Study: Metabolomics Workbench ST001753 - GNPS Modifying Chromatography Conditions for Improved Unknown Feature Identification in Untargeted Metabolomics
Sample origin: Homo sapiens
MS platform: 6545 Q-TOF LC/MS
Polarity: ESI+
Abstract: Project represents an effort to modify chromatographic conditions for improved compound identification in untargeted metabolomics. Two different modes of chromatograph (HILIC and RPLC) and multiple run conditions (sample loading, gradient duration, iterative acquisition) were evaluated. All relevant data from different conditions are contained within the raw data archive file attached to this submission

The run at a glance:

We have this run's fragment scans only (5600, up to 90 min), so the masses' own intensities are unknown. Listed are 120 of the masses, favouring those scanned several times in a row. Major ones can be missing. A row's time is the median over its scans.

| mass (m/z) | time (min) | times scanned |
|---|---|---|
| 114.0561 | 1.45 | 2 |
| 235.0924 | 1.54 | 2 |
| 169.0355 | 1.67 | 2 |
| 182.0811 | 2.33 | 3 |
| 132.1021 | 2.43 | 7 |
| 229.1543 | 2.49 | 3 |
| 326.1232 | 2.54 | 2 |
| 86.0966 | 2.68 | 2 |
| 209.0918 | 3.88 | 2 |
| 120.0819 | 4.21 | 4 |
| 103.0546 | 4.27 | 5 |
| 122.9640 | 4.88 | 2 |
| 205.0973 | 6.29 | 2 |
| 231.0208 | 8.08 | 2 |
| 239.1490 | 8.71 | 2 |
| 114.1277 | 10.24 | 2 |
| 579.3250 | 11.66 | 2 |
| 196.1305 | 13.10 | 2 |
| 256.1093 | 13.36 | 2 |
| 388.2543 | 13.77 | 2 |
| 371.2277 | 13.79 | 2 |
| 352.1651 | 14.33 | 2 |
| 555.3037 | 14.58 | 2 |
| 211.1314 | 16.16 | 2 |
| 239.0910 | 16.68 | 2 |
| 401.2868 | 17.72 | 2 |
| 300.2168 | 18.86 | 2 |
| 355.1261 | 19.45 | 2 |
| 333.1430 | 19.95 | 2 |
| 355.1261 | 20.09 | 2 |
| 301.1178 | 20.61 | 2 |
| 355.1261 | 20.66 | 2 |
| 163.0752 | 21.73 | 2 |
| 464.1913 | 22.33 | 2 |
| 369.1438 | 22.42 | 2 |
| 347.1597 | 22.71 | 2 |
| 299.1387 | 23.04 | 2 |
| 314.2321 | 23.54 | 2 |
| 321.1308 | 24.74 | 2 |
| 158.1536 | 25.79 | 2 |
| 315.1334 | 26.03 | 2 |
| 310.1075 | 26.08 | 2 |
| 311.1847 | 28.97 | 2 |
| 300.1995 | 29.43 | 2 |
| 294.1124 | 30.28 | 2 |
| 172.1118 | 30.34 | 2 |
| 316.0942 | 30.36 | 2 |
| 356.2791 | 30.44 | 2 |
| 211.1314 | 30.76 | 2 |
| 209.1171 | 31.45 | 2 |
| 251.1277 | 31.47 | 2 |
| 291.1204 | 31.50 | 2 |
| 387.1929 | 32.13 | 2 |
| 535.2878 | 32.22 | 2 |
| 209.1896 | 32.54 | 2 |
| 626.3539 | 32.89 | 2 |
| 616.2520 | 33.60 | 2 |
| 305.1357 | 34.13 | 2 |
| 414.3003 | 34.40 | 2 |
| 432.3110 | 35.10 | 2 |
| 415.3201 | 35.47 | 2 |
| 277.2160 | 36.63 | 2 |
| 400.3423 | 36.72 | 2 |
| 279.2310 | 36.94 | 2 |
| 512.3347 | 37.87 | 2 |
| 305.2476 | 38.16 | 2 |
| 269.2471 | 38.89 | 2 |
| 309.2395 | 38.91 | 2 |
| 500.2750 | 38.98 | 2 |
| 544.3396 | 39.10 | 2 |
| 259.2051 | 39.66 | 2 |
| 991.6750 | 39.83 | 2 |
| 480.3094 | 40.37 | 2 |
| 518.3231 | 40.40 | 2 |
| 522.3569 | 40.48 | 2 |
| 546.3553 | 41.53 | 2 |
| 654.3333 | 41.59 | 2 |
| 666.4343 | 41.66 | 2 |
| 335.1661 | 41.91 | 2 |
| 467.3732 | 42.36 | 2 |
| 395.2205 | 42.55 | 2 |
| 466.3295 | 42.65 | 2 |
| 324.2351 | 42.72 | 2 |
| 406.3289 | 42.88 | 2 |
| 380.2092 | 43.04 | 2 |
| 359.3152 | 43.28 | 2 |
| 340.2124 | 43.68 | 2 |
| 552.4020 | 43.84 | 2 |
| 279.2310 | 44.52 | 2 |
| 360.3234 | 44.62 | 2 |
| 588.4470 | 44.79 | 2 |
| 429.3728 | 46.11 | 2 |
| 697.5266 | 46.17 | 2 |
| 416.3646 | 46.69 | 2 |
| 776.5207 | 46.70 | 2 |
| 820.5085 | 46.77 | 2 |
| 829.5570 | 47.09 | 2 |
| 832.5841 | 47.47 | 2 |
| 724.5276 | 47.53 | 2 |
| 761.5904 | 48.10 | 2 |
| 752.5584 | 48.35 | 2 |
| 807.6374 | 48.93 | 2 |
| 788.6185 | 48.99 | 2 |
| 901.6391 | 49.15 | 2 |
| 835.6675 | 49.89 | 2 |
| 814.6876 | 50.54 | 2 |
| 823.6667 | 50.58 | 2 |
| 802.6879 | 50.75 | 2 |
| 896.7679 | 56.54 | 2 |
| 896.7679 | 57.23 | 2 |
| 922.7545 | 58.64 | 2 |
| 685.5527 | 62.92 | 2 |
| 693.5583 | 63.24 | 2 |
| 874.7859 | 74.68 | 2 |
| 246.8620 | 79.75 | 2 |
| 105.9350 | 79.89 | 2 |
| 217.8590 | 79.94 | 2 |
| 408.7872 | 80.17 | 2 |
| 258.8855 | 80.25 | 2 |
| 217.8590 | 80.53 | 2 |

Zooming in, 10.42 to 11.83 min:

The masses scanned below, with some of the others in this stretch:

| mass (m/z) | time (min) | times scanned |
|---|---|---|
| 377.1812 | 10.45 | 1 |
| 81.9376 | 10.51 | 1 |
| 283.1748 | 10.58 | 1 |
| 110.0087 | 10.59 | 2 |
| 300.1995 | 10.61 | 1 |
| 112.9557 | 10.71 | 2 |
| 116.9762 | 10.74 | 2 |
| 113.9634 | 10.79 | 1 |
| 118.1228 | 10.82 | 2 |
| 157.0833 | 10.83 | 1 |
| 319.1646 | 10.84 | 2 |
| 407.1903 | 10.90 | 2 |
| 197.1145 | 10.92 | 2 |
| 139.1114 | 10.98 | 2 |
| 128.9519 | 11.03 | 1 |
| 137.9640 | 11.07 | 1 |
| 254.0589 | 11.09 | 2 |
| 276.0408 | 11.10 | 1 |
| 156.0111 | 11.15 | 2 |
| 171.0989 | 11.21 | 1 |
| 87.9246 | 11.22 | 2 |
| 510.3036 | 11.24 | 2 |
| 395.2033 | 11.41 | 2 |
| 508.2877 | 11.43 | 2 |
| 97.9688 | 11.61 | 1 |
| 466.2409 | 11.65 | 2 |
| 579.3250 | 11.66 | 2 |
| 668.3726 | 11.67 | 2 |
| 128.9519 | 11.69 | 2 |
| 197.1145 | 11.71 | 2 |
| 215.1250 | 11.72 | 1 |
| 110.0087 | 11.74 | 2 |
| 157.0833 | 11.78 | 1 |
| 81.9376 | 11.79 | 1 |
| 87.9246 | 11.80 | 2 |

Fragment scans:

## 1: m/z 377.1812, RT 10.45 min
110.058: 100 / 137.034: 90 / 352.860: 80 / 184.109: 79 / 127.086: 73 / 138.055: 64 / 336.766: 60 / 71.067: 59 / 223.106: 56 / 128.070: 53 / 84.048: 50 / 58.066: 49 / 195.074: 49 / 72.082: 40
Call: Likely formula C18H24N4O5 ([M+H]+, ion C18H25N4O5+). A better scan would help confirm this.
Peak assignments: m/z 138.055 C7H8NO2+; m/z 137.034 C6H5N2O2+; m/z 128.070 C6H10NO2+; m/z 127.086 C6H11N2O+; m/z 72.082 C4H10N+; m/z 58.066 C3H8N+

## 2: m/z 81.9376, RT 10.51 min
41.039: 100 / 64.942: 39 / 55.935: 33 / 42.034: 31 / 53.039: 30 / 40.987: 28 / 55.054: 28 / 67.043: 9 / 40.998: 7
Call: Unassigned.

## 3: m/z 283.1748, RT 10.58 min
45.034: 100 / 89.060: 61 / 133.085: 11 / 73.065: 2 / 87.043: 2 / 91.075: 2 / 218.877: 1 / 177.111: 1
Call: Hexaethylene glycol, OCCOCCOCCOCCOCCOCCO; C12H26O7, [M+H]+. No standard was run.
Structure candidates for C12H26O7 [M+H]+, most likely first: Hexaethylene glycol, OCCOCCOCCOCCOCCOCCO: 0.96; something else: 0.04
Peak assignments: m/z 133.085 C6H13O3+ from *CCOCCOCCO; m/z 89.060 C4H9O2+ from *CCOCCO; m/z 45.034 C2H5O+

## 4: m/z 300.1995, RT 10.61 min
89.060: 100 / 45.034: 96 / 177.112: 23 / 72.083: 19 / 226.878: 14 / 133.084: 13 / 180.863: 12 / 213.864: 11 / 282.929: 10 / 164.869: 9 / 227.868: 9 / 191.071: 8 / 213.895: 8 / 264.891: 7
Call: Elutes with scan 3, and the two masses fit one molecule, C12H26O7, as [M+H]+ there and [M+NH4]+ here. Likely Hexaethylene glycol, OCCOCCOCCOCCOCCOCCO (C12H26O7, [M+NH4]+).
Structure candidates for C12H26O7 [M+NH4]+, most likely first: Hexaethylene glycol, OCCOCCOCCOCCOCCOCCO: 0.85; something else: 0.15
Peak assignments: m/z 89.060 C4H9O2+ from *CCOCCO; m/z 45.034 C2H5O+

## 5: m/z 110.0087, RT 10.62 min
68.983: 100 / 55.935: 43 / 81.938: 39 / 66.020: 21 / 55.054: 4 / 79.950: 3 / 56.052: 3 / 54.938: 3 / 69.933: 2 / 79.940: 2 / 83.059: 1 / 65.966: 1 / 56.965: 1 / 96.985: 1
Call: Reads as inorganic or metal-containing ion.

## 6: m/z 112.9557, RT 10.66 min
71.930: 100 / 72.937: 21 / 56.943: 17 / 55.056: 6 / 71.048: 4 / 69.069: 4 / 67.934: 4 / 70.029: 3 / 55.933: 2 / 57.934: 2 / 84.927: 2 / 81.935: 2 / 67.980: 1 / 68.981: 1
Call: Reads as inorganic or metal-containing ion.

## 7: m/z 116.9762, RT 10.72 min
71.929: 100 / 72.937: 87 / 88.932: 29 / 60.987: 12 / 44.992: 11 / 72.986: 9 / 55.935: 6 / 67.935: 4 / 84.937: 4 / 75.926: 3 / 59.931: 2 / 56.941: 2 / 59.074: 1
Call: Reads as inorganic or metal-containing ion.

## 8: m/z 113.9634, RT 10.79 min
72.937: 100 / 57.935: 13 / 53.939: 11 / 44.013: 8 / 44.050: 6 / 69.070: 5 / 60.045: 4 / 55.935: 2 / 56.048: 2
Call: Reads as inorganic or metal-containing ion.

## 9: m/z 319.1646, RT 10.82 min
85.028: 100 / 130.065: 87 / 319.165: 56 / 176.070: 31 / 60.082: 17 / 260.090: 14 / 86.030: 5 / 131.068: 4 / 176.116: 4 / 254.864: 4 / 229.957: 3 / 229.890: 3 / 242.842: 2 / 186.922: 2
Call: [M+H]+ of C17H22N2O4; best candidate, uncertain: C[N+](C)(C)CC(CC(=O)[O-])OC(=O)Cc1c[nH]c2ccccc12.
Structure candidates for C17H22N2O4 [M+H]+, most likely first: C[N+](C)(C)CC(CC(=O)[O-])OC(=O)Cc1c[nH]c2ccccc12: 0.61; something else: 0.39
Peak assignments: m/z 319.165 C17H23N2O4+ (precursor); m/z 260.090 C14H14NO4+; m/z 176.070 C10H10NO2+; m/z 130.065 C9H8N+; m/z 85.028 C4H5O2+; m/z 60.082 C3H10N+

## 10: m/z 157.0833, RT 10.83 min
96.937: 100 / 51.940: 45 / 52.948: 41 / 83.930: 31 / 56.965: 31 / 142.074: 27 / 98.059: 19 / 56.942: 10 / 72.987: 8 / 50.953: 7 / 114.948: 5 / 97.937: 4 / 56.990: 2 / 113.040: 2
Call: Reads as inorganic or metal-containing ion.

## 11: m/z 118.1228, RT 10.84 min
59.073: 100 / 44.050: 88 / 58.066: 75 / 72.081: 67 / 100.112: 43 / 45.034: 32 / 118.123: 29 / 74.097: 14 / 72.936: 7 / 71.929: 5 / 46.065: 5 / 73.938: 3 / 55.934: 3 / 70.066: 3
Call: Likely N,N-Diethylethanolamine, CCN(CC)CCO (C6H15NO, [M+H]+).
Structure candidates for C6H15NO [M+H]+, most likely first: N,N-Diethylethanolamine, CCN(CC)CCO: 0.80; something else: 0.20
Peak assignments: m/z 118.123 C6H16NO+ (precursor); m/z 100.112 C6H14N+; m/z 74.097 C4H12N+; m/z 72.081 C4H10N+; m/z 58.066 C3H8N+; m/z 46.065 C2H8N+; m/z 45.034 C2H5O+; m/z 44.050 C2H6N+

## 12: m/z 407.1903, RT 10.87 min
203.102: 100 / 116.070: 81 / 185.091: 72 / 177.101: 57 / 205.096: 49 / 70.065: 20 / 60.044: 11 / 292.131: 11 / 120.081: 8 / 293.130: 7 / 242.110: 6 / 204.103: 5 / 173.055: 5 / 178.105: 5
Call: Fragments with one fitting formula: 120.081 C8H10N+, 116.070 C5H10NO2+, 70.065 C4H8N+, 60.044 C2H6NO+. Often a marker: 70.065 (proline immonium); isomers are possible.

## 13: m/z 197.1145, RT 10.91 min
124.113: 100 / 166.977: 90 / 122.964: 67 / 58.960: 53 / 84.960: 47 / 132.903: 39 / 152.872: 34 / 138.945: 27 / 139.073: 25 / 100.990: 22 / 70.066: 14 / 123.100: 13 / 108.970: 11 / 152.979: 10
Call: Fragments with one fitting formula: 124.113 C8H14N+.

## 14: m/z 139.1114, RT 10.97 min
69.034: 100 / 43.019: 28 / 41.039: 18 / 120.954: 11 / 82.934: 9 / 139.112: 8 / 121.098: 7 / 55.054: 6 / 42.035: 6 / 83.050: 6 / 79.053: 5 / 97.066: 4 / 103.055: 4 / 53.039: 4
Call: Likely Isophorone, CC1=CC(=O)CC(C)(C)C1 (C9H14O, [M+H]+).
Structure candidates for C9H14O [M+H]+, most likely first: Isophorone, CC1=CC(=O)CC(C)(C)C1: 0.71; 3,4,5-trimethylcyclohex-2-en-1-one, CC1=CC(=O)CC(C)C1C: 0.10; 4-ethyl-3,4-dimethylcyclopent-2-en-1-one, CCC1(C)CC(=O)C=C1C: 0.04; 3,5,6-trimethylcyclohex-2-en-1-one, CC1=CC(=O)C(C)C(C)C1: 0.03; something else: 0.12
Peak assignments: m/z 139.112 C9H15O+ (precursor); m/z 83.050 C5H7O+; m/z 79.053 C6H7+; m/z 69.034 C4H5O+; m/z 55.054 C4H7+; m/z 43.019 C2H3O+; m/z 41.039 C3H5+

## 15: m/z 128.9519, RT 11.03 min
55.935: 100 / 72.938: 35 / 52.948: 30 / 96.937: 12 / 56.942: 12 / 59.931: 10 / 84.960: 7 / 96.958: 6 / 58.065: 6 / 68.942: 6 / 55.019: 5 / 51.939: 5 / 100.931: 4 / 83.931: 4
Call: Reads as inorganic or metal-containing ion.

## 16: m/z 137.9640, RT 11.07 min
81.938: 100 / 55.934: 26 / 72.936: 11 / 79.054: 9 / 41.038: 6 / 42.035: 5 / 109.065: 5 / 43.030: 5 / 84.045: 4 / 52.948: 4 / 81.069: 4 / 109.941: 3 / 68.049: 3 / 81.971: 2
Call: Reads as inorganic or metal-containing ion.

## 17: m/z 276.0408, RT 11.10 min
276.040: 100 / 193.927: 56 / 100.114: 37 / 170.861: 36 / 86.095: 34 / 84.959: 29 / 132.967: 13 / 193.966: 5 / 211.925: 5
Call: Ion formula C10H11N3NaO3S+; adduct and structure open. Another ion of the same compound would help confirm this. Much of the strong signal is not assigned to this ion.

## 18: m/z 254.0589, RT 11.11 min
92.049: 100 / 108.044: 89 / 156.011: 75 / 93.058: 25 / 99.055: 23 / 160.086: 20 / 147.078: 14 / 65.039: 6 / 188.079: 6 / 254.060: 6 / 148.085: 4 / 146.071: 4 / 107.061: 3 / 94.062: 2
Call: Likely formula C10H11N3O3S ([M+H]+, ion C10H12N3O3S+). Class: Benzene and substituted derivatives.
Peak assignments: m/z 254.060 C10H12N3O3S+ (precursor); m/z 160.086 C9H10N3+; m/z 156.011 C6H6NO2S+; m/z 108.044 C6H6NO+; m/z 99.055 C4H7N2O+; m/z 92.049 C6H6N+; m/z 65.039 C5H5+

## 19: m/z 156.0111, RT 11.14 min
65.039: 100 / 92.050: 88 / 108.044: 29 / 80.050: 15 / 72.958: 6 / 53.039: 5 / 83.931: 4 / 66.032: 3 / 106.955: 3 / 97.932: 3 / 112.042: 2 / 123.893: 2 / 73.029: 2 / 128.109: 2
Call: Ion formula C6H6NO2S+; adduct and structure open. Class: Benzene and substituted derivatives. May be an in-source fragment.
Peak assignments: m/z 108.044 C6H6NO+; m/z 92.050 C6H6N+; m/z 80.050 C5H6N+; m/z 65.039 C5H5+; m/z 53.039 C4H5+

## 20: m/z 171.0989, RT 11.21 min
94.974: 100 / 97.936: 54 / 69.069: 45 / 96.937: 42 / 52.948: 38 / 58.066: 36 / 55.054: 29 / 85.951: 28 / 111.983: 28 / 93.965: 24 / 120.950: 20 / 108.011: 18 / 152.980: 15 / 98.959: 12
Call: Fragments with one fitting formula: 69.069 C5H9+.

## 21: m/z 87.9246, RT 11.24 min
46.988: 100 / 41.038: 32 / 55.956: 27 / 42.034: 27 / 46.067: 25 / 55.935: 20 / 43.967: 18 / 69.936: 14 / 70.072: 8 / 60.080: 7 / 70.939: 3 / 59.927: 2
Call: Reads as inorganic or metal-containing ion.

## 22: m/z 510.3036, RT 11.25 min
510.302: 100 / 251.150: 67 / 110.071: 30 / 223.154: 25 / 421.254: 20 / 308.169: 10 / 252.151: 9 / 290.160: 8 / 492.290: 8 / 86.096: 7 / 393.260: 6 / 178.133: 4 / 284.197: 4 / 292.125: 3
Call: Tentatively CC(C)CC(NC(=O)CNC(=O)C(CC(C)C)NC(=O)C(N)Cc1cnc[nH]1)C(=O)NC(C)C(=O)O or a related isomer (C23H39N7O6, [M+H]+). Class: Polypeptides.
Structure candidates for C23H39N7O6 [M+H]+, most likely first: CC(C)CC(NC(=O)CNC(=O)C(CC(C)C)NC(=O)C(N)Cc1cnc[nH]1)C(=O)NC(C)C(=O)O: 0.32; CCC(C)C(NC(=O)C(N)Cc1cnc[nH]1)C(=O)NCC(=O)NC(CC(C)C)C(=O)NC(C)C(=O)O (in silico): 0.03; something else: 0.65
Peak assignments: m/z 510.302 C23H40N7O6+ (precursor); m/z 492.290 C23H38N7O5+; m/z 421.254 C20H33N6O4+; m/z 393.260 C19H33N6O3+; m/z 292.125 C9H18N5O6+; m/z 284.197 C14H26N3O3+; m/z 178.133 C10H16N3+; m/z 110.071 C5H8N3+; m/z 86.096 C5H12N+

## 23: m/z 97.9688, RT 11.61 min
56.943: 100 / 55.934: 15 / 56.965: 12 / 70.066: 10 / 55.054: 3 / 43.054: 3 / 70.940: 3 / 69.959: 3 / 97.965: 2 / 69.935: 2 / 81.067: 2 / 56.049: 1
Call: Reads as inorganic or metal-containing ion.

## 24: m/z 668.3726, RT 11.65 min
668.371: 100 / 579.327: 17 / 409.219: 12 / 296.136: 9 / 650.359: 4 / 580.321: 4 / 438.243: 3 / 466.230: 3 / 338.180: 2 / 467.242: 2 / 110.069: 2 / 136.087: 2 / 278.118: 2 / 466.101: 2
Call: Likely formula C29H49N9O9 ([M+H]+, ion C29H50N9O9+). A better scan would help confirm this.
Peak assignments: m/z 668.371 C29H50N9O9+ (precursor); m/z 650.359 C29H48N9O8+; m/z 580.321 C25H42N9O7+; m/z 136.087 C7H10N3+

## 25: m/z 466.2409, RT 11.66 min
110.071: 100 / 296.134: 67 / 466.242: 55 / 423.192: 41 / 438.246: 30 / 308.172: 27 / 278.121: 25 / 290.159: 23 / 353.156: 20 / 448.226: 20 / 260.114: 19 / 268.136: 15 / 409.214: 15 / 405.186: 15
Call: Likely formula C20H31N7O6 ([M+H]+, ion C20H32N7O6+).
Peak assignments: m/z 466.242 C20H32N7O6+ (precursor); m/z 448.226 C20H30N7O5+; m/z 438.246 C19H32N7O5+; m/z 405.186 C18H25N6O5+; m/z 353.156 C14H21N6O5+; m/z 308.172 C14H22N5O3+; m/z 296.134 C12H18N5O4+; m/z 278.121 C7H16N7O5+; m/z 110.071 C5H8N3+

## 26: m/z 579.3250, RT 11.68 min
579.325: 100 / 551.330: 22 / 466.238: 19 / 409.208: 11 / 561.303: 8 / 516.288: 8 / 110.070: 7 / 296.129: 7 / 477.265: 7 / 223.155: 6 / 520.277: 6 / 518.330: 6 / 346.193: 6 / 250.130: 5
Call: Likely formula C26H42N8O7 ([M+H]+, ion C26H43N8O7+). A better scan would help confirm this.
Peak assignments: m/z 579.325 C26H43N8O7+ (precursor); m/z 551.330 C25H43N8O6+; m/z 520.277 C25H38N5O7+; m/z 466.238 C20H32N7O6+; m/z 110.070 C5H8N3+

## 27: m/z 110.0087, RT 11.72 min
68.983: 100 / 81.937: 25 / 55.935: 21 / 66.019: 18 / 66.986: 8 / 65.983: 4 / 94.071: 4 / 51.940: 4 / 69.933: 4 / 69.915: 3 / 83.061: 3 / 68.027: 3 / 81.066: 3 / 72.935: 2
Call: Reads as inorganic or metal-containing ion.

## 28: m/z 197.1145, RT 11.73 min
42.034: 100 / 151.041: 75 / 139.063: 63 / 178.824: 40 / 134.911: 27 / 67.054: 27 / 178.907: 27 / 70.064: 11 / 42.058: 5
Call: Unknown.

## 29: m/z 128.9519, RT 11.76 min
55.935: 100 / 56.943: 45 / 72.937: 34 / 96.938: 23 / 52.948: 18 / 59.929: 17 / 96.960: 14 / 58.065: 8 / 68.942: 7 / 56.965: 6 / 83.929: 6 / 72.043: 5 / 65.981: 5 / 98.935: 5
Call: Reads as inorganic or metal-containing ion.

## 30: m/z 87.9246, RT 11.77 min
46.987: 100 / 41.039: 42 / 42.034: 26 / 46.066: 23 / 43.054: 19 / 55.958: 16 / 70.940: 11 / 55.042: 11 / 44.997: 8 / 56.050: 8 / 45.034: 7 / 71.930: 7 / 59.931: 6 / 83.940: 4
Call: Not annotated.

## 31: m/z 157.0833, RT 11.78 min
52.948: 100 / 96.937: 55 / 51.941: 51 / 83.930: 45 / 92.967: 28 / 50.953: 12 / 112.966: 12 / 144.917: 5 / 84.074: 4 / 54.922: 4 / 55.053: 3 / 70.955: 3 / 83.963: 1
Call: Reads as inorganic or metal-containing ion.

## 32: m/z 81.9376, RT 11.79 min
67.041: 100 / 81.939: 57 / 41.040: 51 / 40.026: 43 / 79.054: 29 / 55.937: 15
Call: Unknown.

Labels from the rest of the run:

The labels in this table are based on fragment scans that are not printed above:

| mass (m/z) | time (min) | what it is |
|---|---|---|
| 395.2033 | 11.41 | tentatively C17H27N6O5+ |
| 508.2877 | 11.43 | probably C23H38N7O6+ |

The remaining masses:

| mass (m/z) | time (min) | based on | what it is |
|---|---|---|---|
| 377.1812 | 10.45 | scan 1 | probably C18H24N4O5 [M+H]+ |
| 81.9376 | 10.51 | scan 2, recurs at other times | not assigned (perhaps background, or a peak's tail) |
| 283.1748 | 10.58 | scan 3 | Hexaethylene glycol, C12H26O7 [M+H]+, usually a lab contaminant |
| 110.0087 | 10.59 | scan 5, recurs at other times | probably an inorganic or metal-containing ion (perhaps background, or a peak's tail) |
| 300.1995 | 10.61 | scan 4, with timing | probably [M+NH4]+ of the molecule that gives 283.1748 (Hexaethylene glycol), usually a lab contaminant |
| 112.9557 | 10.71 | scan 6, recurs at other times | probably an inorganic or metal-containing ion (perhaps background, or a peak's tail) |
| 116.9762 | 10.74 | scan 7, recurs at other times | probably an inorganic or metal-containing ion (perhaps background, or a peak's tail) |
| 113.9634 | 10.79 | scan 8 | probably an inorganic or metal-containing ion |
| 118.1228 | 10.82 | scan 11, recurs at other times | likely N,N-Diethylethanolamine, C6H15NO [M+H]+, usually a lab contaminant (perhaps background, or a peak's tail) |
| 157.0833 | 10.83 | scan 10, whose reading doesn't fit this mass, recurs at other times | not assigned (perhaps background, or a peak's tail) |
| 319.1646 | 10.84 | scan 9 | tentatively C[N+](C)(C)CC(CC(=O)[O-])OC(=O)Cc1c[nH]c2ccccc12, C17H22N2O4 [M+H]+ |
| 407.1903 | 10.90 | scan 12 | not assigned |
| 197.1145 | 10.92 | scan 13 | not assigned |
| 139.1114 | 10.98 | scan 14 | likely Isophorone, C9H14O [M+H]+ |
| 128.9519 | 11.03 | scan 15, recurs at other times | probably an inorganic or metal-containing ion (perhaps background, or a peak's tail) |
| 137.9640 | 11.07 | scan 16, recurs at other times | probably an inorganic or metal-containing ion (perhaps background, or a peak's tail) |
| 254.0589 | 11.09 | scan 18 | probably C10H11N3O3S [M+H]+ |
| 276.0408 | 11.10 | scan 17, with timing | probably [M+Na]+ of the molecule that gives 254.0589 (C10H11N3O3S) |
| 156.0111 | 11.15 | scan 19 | C6H6NO2S+ |
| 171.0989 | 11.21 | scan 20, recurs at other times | not assigned (perhaps background, or a peak's tail) |
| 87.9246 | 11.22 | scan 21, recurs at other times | probably an inorganic or metal-containing ion (perhaps background, or a peak's tail) |
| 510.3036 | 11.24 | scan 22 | tentatively CC(C)CC(NC(=O)CNC(=O)C(CC(C)C)NC(=O)C(N)Cc1cnc[nH]1)C(=O)NC(C)C(=O)O or an isomer, C23H39N7O6 [M+H]+ |
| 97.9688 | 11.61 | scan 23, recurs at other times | probably an inorganic or metal-containing ion (perhaps background, or a peak's tail) |
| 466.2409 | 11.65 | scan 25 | probably C20H31N7O6 [M+H]+ |
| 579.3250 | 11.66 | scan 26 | probably C26H42N8O7 [M+H]+ |
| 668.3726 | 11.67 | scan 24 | probably C29H49N9O9 [M+H]+ |
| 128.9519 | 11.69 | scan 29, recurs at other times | probably an inorganic or metal-containing ion (perhaps background, or a peak's tail) |
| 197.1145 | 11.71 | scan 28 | not assigned |
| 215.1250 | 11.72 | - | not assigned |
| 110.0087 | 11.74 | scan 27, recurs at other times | probably an inorganic or metal-containing ion (perhaps background, or a peak's tail) |
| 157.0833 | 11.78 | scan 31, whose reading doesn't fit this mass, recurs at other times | not assigned (perhaps background, or a peak's tail) |
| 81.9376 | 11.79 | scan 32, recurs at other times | not assigned (perhaps background, or a peak's tail) |
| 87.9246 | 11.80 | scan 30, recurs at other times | not assigned (perhaps background, or a peak's tail) |

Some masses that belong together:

- At 10.58 min, 2 masses probably come from one molecule, Hexaethylene glycol (C12H26O7), usually a lab contaminant: 283.1748 [M+H]+ and 300.1995 [M+NH4]+.
- At 11.09 min, 2 masses probably come from one molecule, C10H11N3O3S: 254.0589 [M+H]+ and 276.0408 [M+Na]+.